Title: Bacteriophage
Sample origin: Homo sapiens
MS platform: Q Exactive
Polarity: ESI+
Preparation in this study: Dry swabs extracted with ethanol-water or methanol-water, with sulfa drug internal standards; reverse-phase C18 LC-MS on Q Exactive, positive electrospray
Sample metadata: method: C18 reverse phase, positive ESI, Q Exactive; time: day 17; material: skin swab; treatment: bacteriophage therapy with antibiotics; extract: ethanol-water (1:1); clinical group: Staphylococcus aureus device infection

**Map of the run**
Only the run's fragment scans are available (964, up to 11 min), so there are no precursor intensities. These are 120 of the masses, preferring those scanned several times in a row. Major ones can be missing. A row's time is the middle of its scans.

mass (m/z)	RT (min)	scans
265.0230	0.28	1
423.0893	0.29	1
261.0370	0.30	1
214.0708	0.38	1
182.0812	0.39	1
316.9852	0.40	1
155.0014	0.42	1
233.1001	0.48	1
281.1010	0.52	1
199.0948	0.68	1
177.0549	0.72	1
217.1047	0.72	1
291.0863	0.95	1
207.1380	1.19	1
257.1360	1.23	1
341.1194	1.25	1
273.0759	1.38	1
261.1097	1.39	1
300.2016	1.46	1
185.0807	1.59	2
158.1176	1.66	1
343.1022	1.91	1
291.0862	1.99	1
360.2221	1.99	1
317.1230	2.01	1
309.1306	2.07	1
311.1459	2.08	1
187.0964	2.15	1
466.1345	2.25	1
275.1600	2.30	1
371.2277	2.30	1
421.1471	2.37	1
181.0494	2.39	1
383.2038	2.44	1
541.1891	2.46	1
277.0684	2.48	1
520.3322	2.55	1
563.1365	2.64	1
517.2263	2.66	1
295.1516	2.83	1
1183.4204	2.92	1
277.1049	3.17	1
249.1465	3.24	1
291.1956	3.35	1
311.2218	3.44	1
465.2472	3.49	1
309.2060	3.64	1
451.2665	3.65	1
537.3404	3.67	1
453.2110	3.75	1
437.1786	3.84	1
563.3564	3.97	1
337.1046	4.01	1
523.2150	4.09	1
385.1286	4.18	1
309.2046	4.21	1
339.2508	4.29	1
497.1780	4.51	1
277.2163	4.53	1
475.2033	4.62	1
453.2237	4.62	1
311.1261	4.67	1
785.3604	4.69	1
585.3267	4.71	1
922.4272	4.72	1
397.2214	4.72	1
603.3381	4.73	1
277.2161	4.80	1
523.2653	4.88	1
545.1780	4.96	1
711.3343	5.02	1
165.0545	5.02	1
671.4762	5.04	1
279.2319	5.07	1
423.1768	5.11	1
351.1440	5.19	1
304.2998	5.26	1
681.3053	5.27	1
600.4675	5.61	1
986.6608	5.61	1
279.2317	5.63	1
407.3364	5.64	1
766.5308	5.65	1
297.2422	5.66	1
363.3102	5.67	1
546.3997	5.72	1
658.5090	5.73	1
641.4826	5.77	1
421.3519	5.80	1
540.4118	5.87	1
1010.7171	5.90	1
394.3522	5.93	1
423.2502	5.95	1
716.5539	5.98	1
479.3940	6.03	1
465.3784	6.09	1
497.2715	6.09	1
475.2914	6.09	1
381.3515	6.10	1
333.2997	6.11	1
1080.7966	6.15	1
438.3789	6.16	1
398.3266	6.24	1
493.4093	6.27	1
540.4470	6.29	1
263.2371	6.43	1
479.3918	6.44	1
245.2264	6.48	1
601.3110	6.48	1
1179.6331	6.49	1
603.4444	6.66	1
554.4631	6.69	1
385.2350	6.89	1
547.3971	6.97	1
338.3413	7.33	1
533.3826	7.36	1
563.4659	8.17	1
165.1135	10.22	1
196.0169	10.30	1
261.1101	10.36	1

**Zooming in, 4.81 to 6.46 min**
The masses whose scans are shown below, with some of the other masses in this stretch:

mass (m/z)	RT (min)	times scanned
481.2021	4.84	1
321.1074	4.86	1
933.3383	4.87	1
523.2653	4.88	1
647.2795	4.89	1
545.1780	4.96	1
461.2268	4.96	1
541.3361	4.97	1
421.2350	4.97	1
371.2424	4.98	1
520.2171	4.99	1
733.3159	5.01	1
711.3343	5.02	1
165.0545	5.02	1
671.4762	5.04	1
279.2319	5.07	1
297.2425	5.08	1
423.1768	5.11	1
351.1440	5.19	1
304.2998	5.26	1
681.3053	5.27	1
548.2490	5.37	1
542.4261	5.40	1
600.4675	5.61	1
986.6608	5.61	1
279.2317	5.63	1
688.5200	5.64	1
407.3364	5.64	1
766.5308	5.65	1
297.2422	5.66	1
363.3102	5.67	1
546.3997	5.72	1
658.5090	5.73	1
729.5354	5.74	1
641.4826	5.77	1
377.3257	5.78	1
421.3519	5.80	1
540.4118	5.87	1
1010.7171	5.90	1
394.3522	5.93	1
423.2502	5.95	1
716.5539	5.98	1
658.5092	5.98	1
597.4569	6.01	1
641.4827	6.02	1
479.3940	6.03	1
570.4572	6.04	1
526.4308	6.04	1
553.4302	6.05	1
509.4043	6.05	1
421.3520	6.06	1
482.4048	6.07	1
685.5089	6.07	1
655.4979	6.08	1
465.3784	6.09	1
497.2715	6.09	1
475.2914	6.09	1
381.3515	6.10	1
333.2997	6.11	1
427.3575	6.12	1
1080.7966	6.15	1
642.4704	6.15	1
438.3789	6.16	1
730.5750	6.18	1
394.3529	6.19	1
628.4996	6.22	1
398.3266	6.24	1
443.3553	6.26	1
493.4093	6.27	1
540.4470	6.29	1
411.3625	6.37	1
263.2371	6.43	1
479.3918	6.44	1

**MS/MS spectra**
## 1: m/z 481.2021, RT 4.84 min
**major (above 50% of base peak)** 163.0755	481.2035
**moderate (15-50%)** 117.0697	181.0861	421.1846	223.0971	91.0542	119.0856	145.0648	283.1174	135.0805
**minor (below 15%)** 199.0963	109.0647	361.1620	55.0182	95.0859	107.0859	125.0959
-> Low-mass fragments fit 135.0805 C9H11O+, 125.0959 C8H13O+, 119.0856 C9H11+, 117.0697 C9H9+, 109.0647 C7H9O+, 107.0859 C8H11+, 95.0859 C7H11+, 91.0542 C7H7+, 55.0182 C3H3O+. No confident formula. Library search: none.

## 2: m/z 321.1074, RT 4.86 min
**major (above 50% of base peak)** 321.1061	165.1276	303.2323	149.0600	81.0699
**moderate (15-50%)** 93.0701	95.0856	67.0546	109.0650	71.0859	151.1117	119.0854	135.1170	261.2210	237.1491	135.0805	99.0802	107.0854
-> Low-mass fragments fit 151.1117 C10H15O+, 135.1170 C10H15+, 135.0805 C9H11O+, 119.0854 C9H11+, 109.0650 C7H9O+, 107.0854 C8H11+, 99.0802 C6H11O+, 95.0856 C7H11+, 93.0701 C7H9+, 81.0699 C6H9+, 71.0859 C5H11+, 67.0546 C5H7+. No confident formula. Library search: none.

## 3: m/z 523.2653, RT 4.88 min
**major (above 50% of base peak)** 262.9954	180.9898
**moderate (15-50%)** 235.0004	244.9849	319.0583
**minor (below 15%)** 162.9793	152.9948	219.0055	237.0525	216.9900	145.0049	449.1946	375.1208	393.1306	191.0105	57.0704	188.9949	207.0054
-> Tentative composition C24H44O10P+.
Peak formulas, by exact mass: 57.0704 C4H9+; 145.0049 C5H6O3P+; 152.9948 C3H6O5P+; 162.9793 C4H4O5P+; 180.9898 C4H6O6P+; 188.9949 C6H6O5P+; 191.0105 C6H8O5P+; 207.0054 C6H8O6P+; 216.9900 C7H6O6P+; 219.0055 C7H8O6P+; 235.0004 C7H8O7P+; 237.0525 C8H14O6P+; 244.9849 C8H6O7P+; 262.9954 C8H8O8P+; 393.1306 C16H26O9P+; 449.1946 C20H34O9P+
Ranked candidates for C24H43O10P [M+H]+: CCCCOC(=O)CC(C(=O)OCCCC)P(=O)(O)C(CC(=O)OCCCC)C(=O)OCCCC (in silico) (0.22); other (0.78)

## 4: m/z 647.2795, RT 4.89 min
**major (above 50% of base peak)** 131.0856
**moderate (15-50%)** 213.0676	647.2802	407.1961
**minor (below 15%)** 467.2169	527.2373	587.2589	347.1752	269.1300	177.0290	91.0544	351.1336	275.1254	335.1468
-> Precursor loses C6H12O6 to 467.2169. Low-mass fragments fit 131.0856 C10H11+. No confident formula. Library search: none.

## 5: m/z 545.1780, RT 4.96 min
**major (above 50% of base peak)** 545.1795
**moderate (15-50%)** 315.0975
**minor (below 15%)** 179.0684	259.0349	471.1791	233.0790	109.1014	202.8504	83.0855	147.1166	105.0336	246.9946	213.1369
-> Low-mass fragments fit 147.1166 C11H15+, 109.1014 C8H13+, 83.0855 C6H11+. No confident formula. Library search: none.

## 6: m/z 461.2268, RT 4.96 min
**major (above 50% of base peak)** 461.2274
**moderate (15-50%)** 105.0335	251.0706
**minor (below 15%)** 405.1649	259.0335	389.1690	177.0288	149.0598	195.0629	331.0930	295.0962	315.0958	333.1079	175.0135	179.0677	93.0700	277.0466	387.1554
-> Tentative composition C20H39NaO8P+. This ion alone may not settle the call.
Peak formulas, by exact mass: 93.0700 C7H9+; 105.0335 C7H5O+; 149.0598 C9H9O2+; 175.0135 C4H9NaO4P+; 177.0288 C4H11NaO4P+; 179.0677 C8H12NaO3+; 195.0629 C8H12NaO4+; 259.0335 C8H13NaO6P+; 333.1079 C12H23NaO7P+; 387.1554 C16H29NaO7P+; 389.1690 C16H31NaO7P+; 405.1649 C16H31NaO8P+; 461.2274 C20H39NaO8P+ (precursor)

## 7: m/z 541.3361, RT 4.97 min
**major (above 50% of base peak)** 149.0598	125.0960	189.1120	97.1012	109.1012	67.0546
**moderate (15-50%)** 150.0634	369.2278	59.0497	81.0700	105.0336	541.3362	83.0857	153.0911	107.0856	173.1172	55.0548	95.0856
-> Low-mass fragments fit 173.1172 C9H17O3+, 153.0911 C9H13O2+, 125.0960 C8H13O+, 109.1012 C8H13+, 107.0856 C8H11+, 97.1012 C7H13+, 95.0856 C7H11+, 83.0857 C6H11+, 81.0700 C6H9+, 67.0546 C5H7+. Tentative formulas, best first: C29H49O9+ 0.31. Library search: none.

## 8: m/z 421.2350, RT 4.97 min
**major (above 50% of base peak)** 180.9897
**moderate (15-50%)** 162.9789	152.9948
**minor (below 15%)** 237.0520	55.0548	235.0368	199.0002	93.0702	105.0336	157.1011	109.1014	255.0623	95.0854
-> Tentative composition C20H38O7P+. This ion alone may not settle the call.
Peak formulas, by exact mass: 55.0548 C4H7+; 152.9948 C3H6O5P+; 162.9789 C4H4O5P+; 180.9897 C4H6O6P+; 199.0002 C4H8O7P+; 235.0368 C8H12O6P+; 237.0520 C8H14O6P+

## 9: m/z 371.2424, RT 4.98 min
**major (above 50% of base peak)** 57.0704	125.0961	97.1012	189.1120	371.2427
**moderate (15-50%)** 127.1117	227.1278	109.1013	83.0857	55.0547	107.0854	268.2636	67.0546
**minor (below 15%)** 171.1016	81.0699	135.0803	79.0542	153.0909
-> Tentative composition C20H35O6+.
Peak formulas, by exact mass: 55.0547 C4H7+; 57.0704 C4H9+; 67.0546 C5H7+; 79.0542 C6H7+; 81.0699 C6H9+; 83.0857 C6H11+; 97.1012 C7H13+; 107.0854 C8H11+; 109.1013 C8H13+; 125.0961 C8H13O+; 127.1117 C8H15O+; 135.0803 C9H11O+; 153.0909 C9H13O2+; 171.1016 C9H15O3+; 189.1120 C9H17O4+; 227.1278 C12H19O4+; 371.2427 C20H35O6+ (precursor)

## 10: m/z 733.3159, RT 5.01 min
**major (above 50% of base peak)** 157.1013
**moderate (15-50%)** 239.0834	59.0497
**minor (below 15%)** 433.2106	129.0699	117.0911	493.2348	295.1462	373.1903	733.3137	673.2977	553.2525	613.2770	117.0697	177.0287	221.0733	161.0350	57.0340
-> Low-mass fragments fit 157.1013 C12H13+, 129.0699 C10H9+, 117.0911 C6H13O2+. No confident formula. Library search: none.

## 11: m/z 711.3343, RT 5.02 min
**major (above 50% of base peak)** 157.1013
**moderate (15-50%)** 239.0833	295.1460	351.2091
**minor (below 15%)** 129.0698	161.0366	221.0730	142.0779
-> Low-mass fragments fit 157.1013 C12H13+, 129.0698 C10H9+. Tentative formulas, best first: C32H56O15P+ 0.29; C37H52NaO12+ 0.26. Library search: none.

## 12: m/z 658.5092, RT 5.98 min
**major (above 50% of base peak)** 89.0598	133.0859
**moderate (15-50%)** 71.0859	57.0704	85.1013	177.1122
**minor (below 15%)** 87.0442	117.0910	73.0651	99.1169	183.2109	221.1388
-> [M+NH4]+ of C33H68O11; a weak lead is C13-Alcohol-10-ethoxylate, CCCCCCCCCCCCCOCCOCCOCCOCCOCCOCCOCCOCCOCCOCCO or something close to it. Likely class: Organooxygen compounds.
Peak formulas, by exact mass: 57.0704 C4H9+; 71.0859 C5H11+; 73.0651 C4H9O+; 85.1013 C6H13+; 87.0442 C4H7O2+; 89.0598 C4H9O2+; 117.0910 C6H13O2+; 133.0859 C6H13O3+; 177.1122 C8H17O4+
Ranked candidates for C33H68O11 [M+NH4]+: C13-Alcohol-10-ethoxylate, CCCCCCCCCCCCCOCCOCCOCCOCCOCCOCCOCCOCCOCCOCCO (0.38); CC(C)CCCCCCCCCCOCCOCCOCCOCCOCCOCCOCCOCCOCCOCCO (0.04); other (0.58)

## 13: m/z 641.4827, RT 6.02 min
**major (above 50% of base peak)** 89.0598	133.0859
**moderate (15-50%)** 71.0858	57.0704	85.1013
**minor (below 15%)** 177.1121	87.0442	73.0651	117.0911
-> Comes out with scan 12, and the two masses fit one molecule, C33H68O11, as [M+NH4]+ there and [M+H]+ here. That would make the ion C33H69O11+.
Peak formulas, by exact mass: 57.0704 C4H9+; 71.0858 C5H11+; 73.0651 C4H9O+; 85.1013 C6H13+; 87.0442 C4H7O2+; 89.0598 C4H9O2+; 117.0911 C6H13O2+; 133.0859 C6H13O3+; 177.1121 C8H17O4+

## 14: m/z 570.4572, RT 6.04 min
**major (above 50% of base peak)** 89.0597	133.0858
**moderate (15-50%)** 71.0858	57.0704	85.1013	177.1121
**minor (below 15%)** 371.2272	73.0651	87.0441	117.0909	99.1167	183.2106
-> [M+NH4]+ of C29H60O9; a weak lead is CCCCCCCCCCCCCOCCOCCOCCOCCOCCOCCOCCOCCO or something close to it. Likely class: Organooxygen compounds.
Peak formulas, by exact mass: 57.0704 C4H9+; 71.0858 C5H11+; 73.0651 C4H9O+; 85.1013 C6H13+; 87.0441 C4H7O2+; 89.0597 C4H9O2+; 99.1167 C7H15+; 117.0909 C6H13O2+; 133.0858 C6H13O3+; 177.1121 C8H17O4+; 371.2272 C16H35O9+
Ranked candidates for C29H60O9 [M+NH4]+: CCCCCCCCCCCCCOCCOCCOCCOCCOCCOCCOCCOCCO (0.41); CC(C)CCCCCCCCCCOCCOCCOCCOCCOCCOCCOCCOCCO (0.10); other (0.49)

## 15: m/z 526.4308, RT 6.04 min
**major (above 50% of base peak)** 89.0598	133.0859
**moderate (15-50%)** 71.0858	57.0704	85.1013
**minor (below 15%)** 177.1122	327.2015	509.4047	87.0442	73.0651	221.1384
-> [M+NH4]+ of C27H56O8; a weak lead is CCCCCCCCCCCCCOCCOCCOCCOCCOCCOCCOCCO or something close to it.
Peak formulas, by exact mass: 57.0704 C4H9+; 71.0858 C5H11+; 85.1013 C6H13+; 327.2015 C14H31O8+; 509.4047 C27H57O8+

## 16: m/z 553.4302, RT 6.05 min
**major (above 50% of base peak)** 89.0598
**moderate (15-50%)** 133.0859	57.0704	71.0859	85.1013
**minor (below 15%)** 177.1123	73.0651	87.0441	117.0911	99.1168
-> Appears at about the same time as scan 14, and the two masses fit one molecule, C29H60O9, as [M+NH4]+ there and [M+H]+ here. The ion is then C29H61O9+.
Peak formulas, by exact mass: 57.0704 C4H9+; 71.0859 C5H11+; 73.0651 C4H9O+; 85.1013 C6H13+; 87.0441 C4H7O2+; 89.0598 C4H9O2+; 117.0911 C6H13O2+; 133.0859 C6H13O3+; 177.1123 C8H17O4+

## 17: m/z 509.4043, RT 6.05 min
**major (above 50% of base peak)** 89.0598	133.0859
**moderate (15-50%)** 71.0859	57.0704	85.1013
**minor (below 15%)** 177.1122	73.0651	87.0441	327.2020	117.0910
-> Elutes with scan 15, and the two masses fit one molecule, C27H56O8, as [M+NH4]+ there and [M+H]+ here. That would make the ion C27H57O8+.
Peak formulas, by exact mass: 57.0704 C4H9+; 71.0859 C5H11+; 73.0651 C4H9O+; 85.1013 C6H13+

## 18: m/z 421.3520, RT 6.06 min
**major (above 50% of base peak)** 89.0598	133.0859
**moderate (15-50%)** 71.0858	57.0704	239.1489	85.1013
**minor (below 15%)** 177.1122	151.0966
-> Likely formula C23H48O6 ([M+H]+, ion C23H49O6+). Likely class: Organooxygen compounds.
Peak formulas, by exact mass: 57.0704 C4H9+; 71.0858 C5H11+; 85.1013 C6H13+; 151.0966 C6H15O4+; 239.1489 C10H23O6+
Ranked candidates for C23H48O6 [M+H]+: 2-[2-[2-[2-(2-tridecoxyethoxy)ethoxy]ethoxy]ethoxy]ethanol, CCCCCCCCCCCCCOCCOCCOCCOCCOCCO (0.48); other (0.52)

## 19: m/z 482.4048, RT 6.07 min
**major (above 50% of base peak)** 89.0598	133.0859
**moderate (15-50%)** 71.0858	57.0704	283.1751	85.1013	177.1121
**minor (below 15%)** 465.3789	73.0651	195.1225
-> Likely formula C25H52O7 ([M+NH4]+, ion C25H56NO7+). Likely class: Organooxygen compounds.
Peak formulas, by exact mass: 57.0704 C4H9+; 71.0858 C5H11+; 85.1013 C6H13+; 283.1751 C12H27O7+; 465.3789 C25H53O7+

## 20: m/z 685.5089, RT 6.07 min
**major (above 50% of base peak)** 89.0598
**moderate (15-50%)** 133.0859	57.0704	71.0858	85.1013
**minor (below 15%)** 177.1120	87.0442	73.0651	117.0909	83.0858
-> Ion formula C35H73O12+; adduct and structure open. Likely class: Organooxygen compounds.
Peak formulas, by exact mass: 57.0704 C4H9+; 71.0858 C5H11+; 73.0651 C4H9O+; 85.1013 C6H13+; 87.0442 C4H7O2+; 89.0598 C4H9O2+; 117.0909 C6H13O2+; 133.0859 C6H13O3+; 177.1120 C8H17O4+

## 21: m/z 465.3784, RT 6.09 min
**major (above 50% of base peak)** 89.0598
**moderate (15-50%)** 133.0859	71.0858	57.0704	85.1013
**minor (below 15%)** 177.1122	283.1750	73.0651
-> Appears at about the same time as scan 19, and together they fit one molecule, C25H52O7, as [M+NH4]+ there and [M+H]+ here. That would make the ion C25H53O7+.
Peak formulas, by exact mass: 57.0704 C4H9+; 71.0858 C5H11+; 85.1013 C6H13+; 283.1750 C12H27O7+

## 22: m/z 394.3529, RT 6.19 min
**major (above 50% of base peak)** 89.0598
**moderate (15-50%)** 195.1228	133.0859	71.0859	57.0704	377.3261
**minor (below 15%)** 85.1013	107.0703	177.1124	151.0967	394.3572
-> Likely formula C21H44O5 ([M+NH4]+, ion C21H48NO5+). Likely class: Organooxygen compounds.
Peak formulas, by exact mass: 57.0704 C4H9+; 71.0859 C5H11+; 85.1013 C6H13+; 107.0703 C4H11O3+; 151.0967 C6H15O4+; 195.1228 C8H19O5+; 377.3261 C21H45O5+; 394.3572 C21H48NO5+ (precursor)

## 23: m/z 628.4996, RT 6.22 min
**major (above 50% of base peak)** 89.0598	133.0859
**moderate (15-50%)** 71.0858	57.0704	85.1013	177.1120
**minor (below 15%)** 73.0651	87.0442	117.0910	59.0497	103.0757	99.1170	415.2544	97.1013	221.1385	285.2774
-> Level 3: related to the [M+NH4]+ ion of Polidocanol, CCCCCCCCCCCCOCCOCCOCCOCCOCCOCCOCCOCCOCCO, with +C2H4 (+28.0313 Da). So [M+NH4]+ of C32H66O10. Suggests C2H4 more (chain two carbons longer, or two methyls).
Peak formulas, by exact mass: 57.0704 C4H9+; 71.0858 C5H11+; 73.0651 C4H9O+; 85.1013 C6H13+; 87.0442 C4H7O2+; 89.0598 C4H9O2+; 97.1013 C7H13+; 99.1170 C7H15+; 117.0910 C6H13O2+; 133.0859 C6H13O3+; 177.1120 C8H17O4+; 221.1385 C10H21O5+; 415.2544 C18H39O10+

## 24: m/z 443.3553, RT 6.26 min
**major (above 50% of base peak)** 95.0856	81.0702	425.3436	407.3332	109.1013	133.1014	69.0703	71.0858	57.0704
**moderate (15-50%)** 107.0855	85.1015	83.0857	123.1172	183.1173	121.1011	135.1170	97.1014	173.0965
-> Level 4: C26H51O3S+.
Peak formulas, by exact mass: 57.0704 C4H9+; 69.0703 C5H9+; 71.0858 C5H11+; 81.0702 C6H9+; 83.0857 C6H11+; 85.1015 C6H13+; 95.0856 C7H11+; 97.1014 C7H13+; 107.0855 C8H11+; 109.1013 C8H13+; 121.1011 C9H13+; 123.1172 C9H15+; 133.1014 C10H13+; 135.1170 C10H15+; 407.3332 C26H47OS+

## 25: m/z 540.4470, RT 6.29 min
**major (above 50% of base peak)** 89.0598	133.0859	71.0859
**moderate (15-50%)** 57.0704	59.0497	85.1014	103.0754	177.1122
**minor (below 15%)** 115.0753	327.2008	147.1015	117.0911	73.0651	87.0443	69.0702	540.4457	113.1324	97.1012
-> Likely formula C28H58O8 ([M+NH4]+, ion C28H62NO8+). Likely class: Organooxygen compounds.
Peak formulas, by exact mass: 57.0704 C4H9+; 59.0497 C3H7O+; 69.0702 C5H9+; 71.0859 C5H11+; 73.0651 C4H9O+; 85.1014 C6H13+; 87.0443 C4H7O2+; 97.1012 C7H13+; 103.0754 C5H11O2+; 113.1324 C8H17+; 115.0753 C6H11O2+; 117.0911 C6H13O2+; 147.1015 C7H15O3+; 327.2008 C14H31O8+; 540.4457 C28H62NO8+ (precursor)
Ranked candidates for C28H58O8 [M+NH4]+: CCCCCCCCCCCCCCOCCOCCOCCOCCOCCOCCOCCO (0.48); other (0.52)

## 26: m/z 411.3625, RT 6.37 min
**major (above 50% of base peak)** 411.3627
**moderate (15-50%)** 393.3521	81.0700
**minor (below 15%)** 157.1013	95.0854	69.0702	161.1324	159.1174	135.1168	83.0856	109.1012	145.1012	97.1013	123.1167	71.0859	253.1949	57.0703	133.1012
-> Ion formula C29H47O+; adduct and structure open. Likely class: Steroids and steroid derivatives.
Peak formulas, by exact mass: 57.0703 C4H9+; 69.0702 C5H9+; 71.0859 C5H11+; 81.0700 C6H9+; 83.0856 C6H11+; 95.0854 C7H11+; 97.1013 C7H13+; 109.1012 C8H13+; 123.1167 C9H15+; 133.1012 C10H13+; 135.1168 C10H15+; 145.1012 C11H13+; 157.1013 C12H13+; 159.1174 C12H15+; 161.1324 C12H17+; 253.1949 C19H25+; 393.3521 C29H45+; 411.3627 C29H47O+ (precursor)

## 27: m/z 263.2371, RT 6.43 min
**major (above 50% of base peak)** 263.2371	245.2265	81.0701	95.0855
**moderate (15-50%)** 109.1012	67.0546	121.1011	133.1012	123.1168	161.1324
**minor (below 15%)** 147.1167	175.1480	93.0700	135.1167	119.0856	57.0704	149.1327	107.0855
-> Ion formula C18H31O+; adduct and structure open. Likely class: Fatty Acyls.
Peak formulas, by exact mass: 57.0704 C4H9+; 67.0546 C5H7+; 81.0701 C6H9+; 93.0700 C7H9+; 95.0855 C7H11+; 107.0855 C8H11+; 109.1012 C8H13+; 119.0856 C9H11+; 121.1011 C9H13+; 123.1168 C9H15+; 133.1012 C10H13+; 135.1167 C10H15+; 147.1167 C11H15+; 149.1327 C11H17+; 161.1324 C12H17+; 175.1480 C13H19+; 245.2265 C18H29+; 263.2371 C18H31O+ (precursor)

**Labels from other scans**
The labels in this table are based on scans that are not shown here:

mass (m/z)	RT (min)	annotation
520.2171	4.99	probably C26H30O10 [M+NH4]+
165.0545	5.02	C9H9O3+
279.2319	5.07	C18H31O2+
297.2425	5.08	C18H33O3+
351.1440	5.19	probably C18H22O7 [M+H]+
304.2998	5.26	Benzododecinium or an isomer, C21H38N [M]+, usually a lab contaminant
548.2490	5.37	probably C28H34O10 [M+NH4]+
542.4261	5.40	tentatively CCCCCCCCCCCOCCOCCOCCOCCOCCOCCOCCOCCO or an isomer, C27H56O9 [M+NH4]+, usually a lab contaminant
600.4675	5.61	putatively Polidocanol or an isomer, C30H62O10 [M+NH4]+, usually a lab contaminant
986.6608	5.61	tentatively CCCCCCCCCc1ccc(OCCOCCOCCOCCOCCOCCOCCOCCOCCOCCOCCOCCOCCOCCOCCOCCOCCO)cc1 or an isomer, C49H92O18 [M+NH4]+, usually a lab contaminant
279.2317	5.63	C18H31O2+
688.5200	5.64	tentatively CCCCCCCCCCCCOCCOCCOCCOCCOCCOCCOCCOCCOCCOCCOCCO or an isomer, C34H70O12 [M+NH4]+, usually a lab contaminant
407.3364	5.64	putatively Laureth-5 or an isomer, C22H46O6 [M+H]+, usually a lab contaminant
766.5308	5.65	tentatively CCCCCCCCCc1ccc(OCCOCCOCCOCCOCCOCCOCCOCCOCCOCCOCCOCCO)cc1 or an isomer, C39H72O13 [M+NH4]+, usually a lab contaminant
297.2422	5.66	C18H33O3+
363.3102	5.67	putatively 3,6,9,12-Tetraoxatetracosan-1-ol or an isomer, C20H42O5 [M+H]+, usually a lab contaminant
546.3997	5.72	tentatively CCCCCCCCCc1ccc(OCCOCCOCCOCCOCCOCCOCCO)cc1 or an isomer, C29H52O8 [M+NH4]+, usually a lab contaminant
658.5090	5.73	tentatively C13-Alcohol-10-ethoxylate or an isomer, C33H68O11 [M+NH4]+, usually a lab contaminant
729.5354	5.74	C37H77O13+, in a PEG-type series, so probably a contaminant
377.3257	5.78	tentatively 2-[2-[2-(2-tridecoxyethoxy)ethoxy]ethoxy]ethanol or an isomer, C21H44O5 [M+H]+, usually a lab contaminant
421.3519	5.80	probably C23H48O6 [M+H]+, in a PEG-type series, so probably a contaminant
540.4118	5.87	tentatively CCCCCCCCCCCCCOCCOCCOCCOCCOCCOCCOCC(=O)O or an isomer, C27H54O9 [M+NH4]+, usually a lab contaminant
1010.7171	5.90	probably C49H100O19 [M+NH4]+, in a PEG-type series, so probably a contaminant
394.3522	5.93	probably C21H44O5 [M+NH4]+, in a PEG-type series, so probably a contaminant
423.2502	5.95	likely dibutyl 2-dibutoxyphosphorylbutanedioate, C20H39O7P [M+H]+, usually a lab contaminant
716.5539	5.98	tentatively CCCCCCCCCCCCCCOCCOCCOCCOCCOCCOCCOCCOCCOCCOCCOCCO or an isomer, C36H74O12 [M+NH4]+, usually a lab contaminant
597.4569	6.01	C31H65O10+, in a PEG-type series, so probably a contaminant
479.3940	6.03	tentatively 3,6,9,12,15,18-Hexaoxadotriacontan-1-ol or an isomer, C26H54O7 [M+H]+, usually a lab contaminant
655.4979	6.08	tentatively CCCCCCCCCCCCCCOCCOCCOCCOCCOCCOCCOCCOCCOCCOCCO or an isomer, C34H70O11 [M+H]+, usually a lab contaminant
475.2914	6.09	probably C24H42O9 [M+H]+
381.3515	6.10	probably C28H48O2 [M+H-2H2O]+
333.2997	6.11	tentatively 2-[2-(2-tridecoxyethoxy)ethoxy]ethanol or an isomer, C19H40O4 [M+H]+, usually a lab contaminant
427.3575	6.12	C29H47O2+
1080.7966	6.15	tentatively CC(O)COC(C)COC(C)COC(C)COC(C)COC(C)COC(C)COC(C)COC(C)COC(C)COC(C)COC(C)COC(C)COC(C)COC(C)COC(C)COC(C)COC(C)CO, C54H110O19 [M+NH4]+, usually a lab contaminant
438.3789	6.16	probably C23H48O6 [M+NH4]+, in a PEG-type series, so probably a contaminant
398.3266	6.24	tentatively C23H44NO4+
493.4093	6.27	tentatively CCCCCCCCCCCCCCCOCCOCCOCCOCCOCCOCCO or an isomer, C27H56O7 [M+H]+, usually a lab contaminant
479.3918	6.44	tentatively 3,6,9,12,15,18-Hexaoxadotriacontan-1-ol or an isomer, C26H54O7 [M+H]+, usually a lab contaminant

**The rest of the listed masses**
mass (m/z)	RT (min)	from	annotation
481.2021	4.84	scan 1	unknown
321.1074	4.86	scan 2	unknown
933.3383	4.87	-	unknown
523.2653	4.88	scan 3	tentatively C24H44O10P+
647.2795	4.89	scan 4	unknown
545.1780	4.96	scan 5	unknown
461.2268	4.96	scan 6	tentatively C20H39NaO8P+
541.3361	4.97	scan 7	unknown
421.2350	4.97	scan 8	tentatively C20H38O7P+
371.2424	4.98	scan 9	tentatively C20H35O6+
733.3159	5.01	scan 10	unknown
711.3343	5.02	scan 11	unknown
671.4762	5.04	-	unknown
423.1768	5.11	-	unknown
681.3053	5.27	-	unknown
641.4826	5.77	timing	probably [M+H]+ of the molecule that gives 658.5090 (tentatively C13-Alcohol-10-ethoxylate or an isomer), usually a lab contaminant
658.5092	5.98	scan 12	tentatively C13-Alcohol-10-ethoxylate or an isomer, C33H68O11 [M+NH4]+, usually a lab contaminant
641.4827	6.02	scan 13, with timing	probably [M+H]+ of the molecule that gives 658.5092 (tentatively C13-Alcohol-10-ethoxylate or an isomer), usually a lab contaminant
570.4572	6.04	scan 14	tentatively CCCCCCCCCCCCCOCCOCCOCCOCCOCCOCCOCCOCCO or an isomer, C29H60O9 [M+NH4]+, usually a lab contaminant
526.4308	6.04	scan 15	tentatively CCCCCCCCCCCCCOCCOCCOCCOCCOCCOCCOCCO or an isomer, C27H56O8 [M+NH4]+, usually a lab contaminant
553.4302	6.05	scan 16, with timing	probably [M+H]+ of the molecule that gives 570.4572 (tentatively CCCCCCCCCCCCCOCCOCCOCCOCCOCCOCCOCCOCCO or an isomer), usually a lab contaminant
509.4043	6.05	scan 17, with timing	probably [M+H]+ of the molecule that gives 526.4308 (tentatively CCCCCCCCCCCCCOCCOCCOCCOCCOCCOCCOCCO or an isomer), usually a lab contaminant
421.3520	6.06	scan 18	probably C23H48O6 [M+H]+, in a PEG-type series, so probably a contaminant
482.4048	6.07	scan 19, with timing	probably [M+NH4]+ of the molecule that gives 465.3784 (C25H52O7), in a PEG-type series, so probably a contaminant
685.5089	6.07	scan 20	C35H73O12+, in a PEG-type series, so probably a contaminant
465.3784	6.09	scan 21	probably C25H52O7 [M+H]+, in a PEG-type series, so probably a contaminant
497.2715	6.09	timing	probably [M+Na]+ of the molecule that gives 475.2914 (C24H42O9)
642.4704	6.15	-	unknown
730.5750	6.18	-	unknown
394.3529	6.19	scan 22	probably C21H44O5 [M+NH4]+, in a PEG-type series, so probably a contaminant
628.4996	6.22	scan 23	probably C32H66O10 [M+NH4]+, in a PEG-type series, so probably a contaminant
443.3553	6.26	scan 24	C26H51O3S+
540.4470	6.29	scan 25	probably C28H58O8 [M+NH4]+, in a PEG-type series, so probably a contaminant
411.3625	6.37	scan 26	C29H47O+
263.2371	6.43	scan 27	C18H31O+

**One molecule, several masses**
- At 5.73 min, 2 masses probably come from one molecule, tentatively C13-Alcohol-10-ethoxylate or an isomer (C33H68O11), usually a lab contaminant: 658.5090 [M+NH4]+ and 641.4826 [M+H]+.
- At 5.98 min, 2 masses probably come from one molecule, tentatively C13-Alcohol-10-ethoxylate or an isomer (C33H68O11), usually a lab contaminant: 658.5092 [M+NH4]+ and 641.4827 [M+H]+.
- At 6.04 min, 2 masses probably come from one molecule, tentatively CCCCCCCCCCCCCOCCOCCOCCOCCOCCOCCOCCOCCO or an isomer (C29H60O9), usually a lab contaminant: 570.4572 [M+NH4]+ and 553.4302 [M+H]+.
- At 6.04 min, 2 masses probably come from one molecule, tentatively CCCCCCCCCCCCCOCCOCCOCCOCCOCCOCCOCCO or an isomer (C27H56O8), usually a lab contaminant: 526.4308 [M+NH4]+ and 509.4043 [M+H]+.
- At 6.09 min, 2 masses probably come from one molecule, C25H52O7, in a PEG-type series, so probably a contaminant: 465.3784 [M+H]+ and 482.4048 [M+NH4]+.
- At 6.09 min, 2 masses probably come from one molecule, C24H42O9: 475.2914 [M+H]+ and 497.2715 [M+Na]+.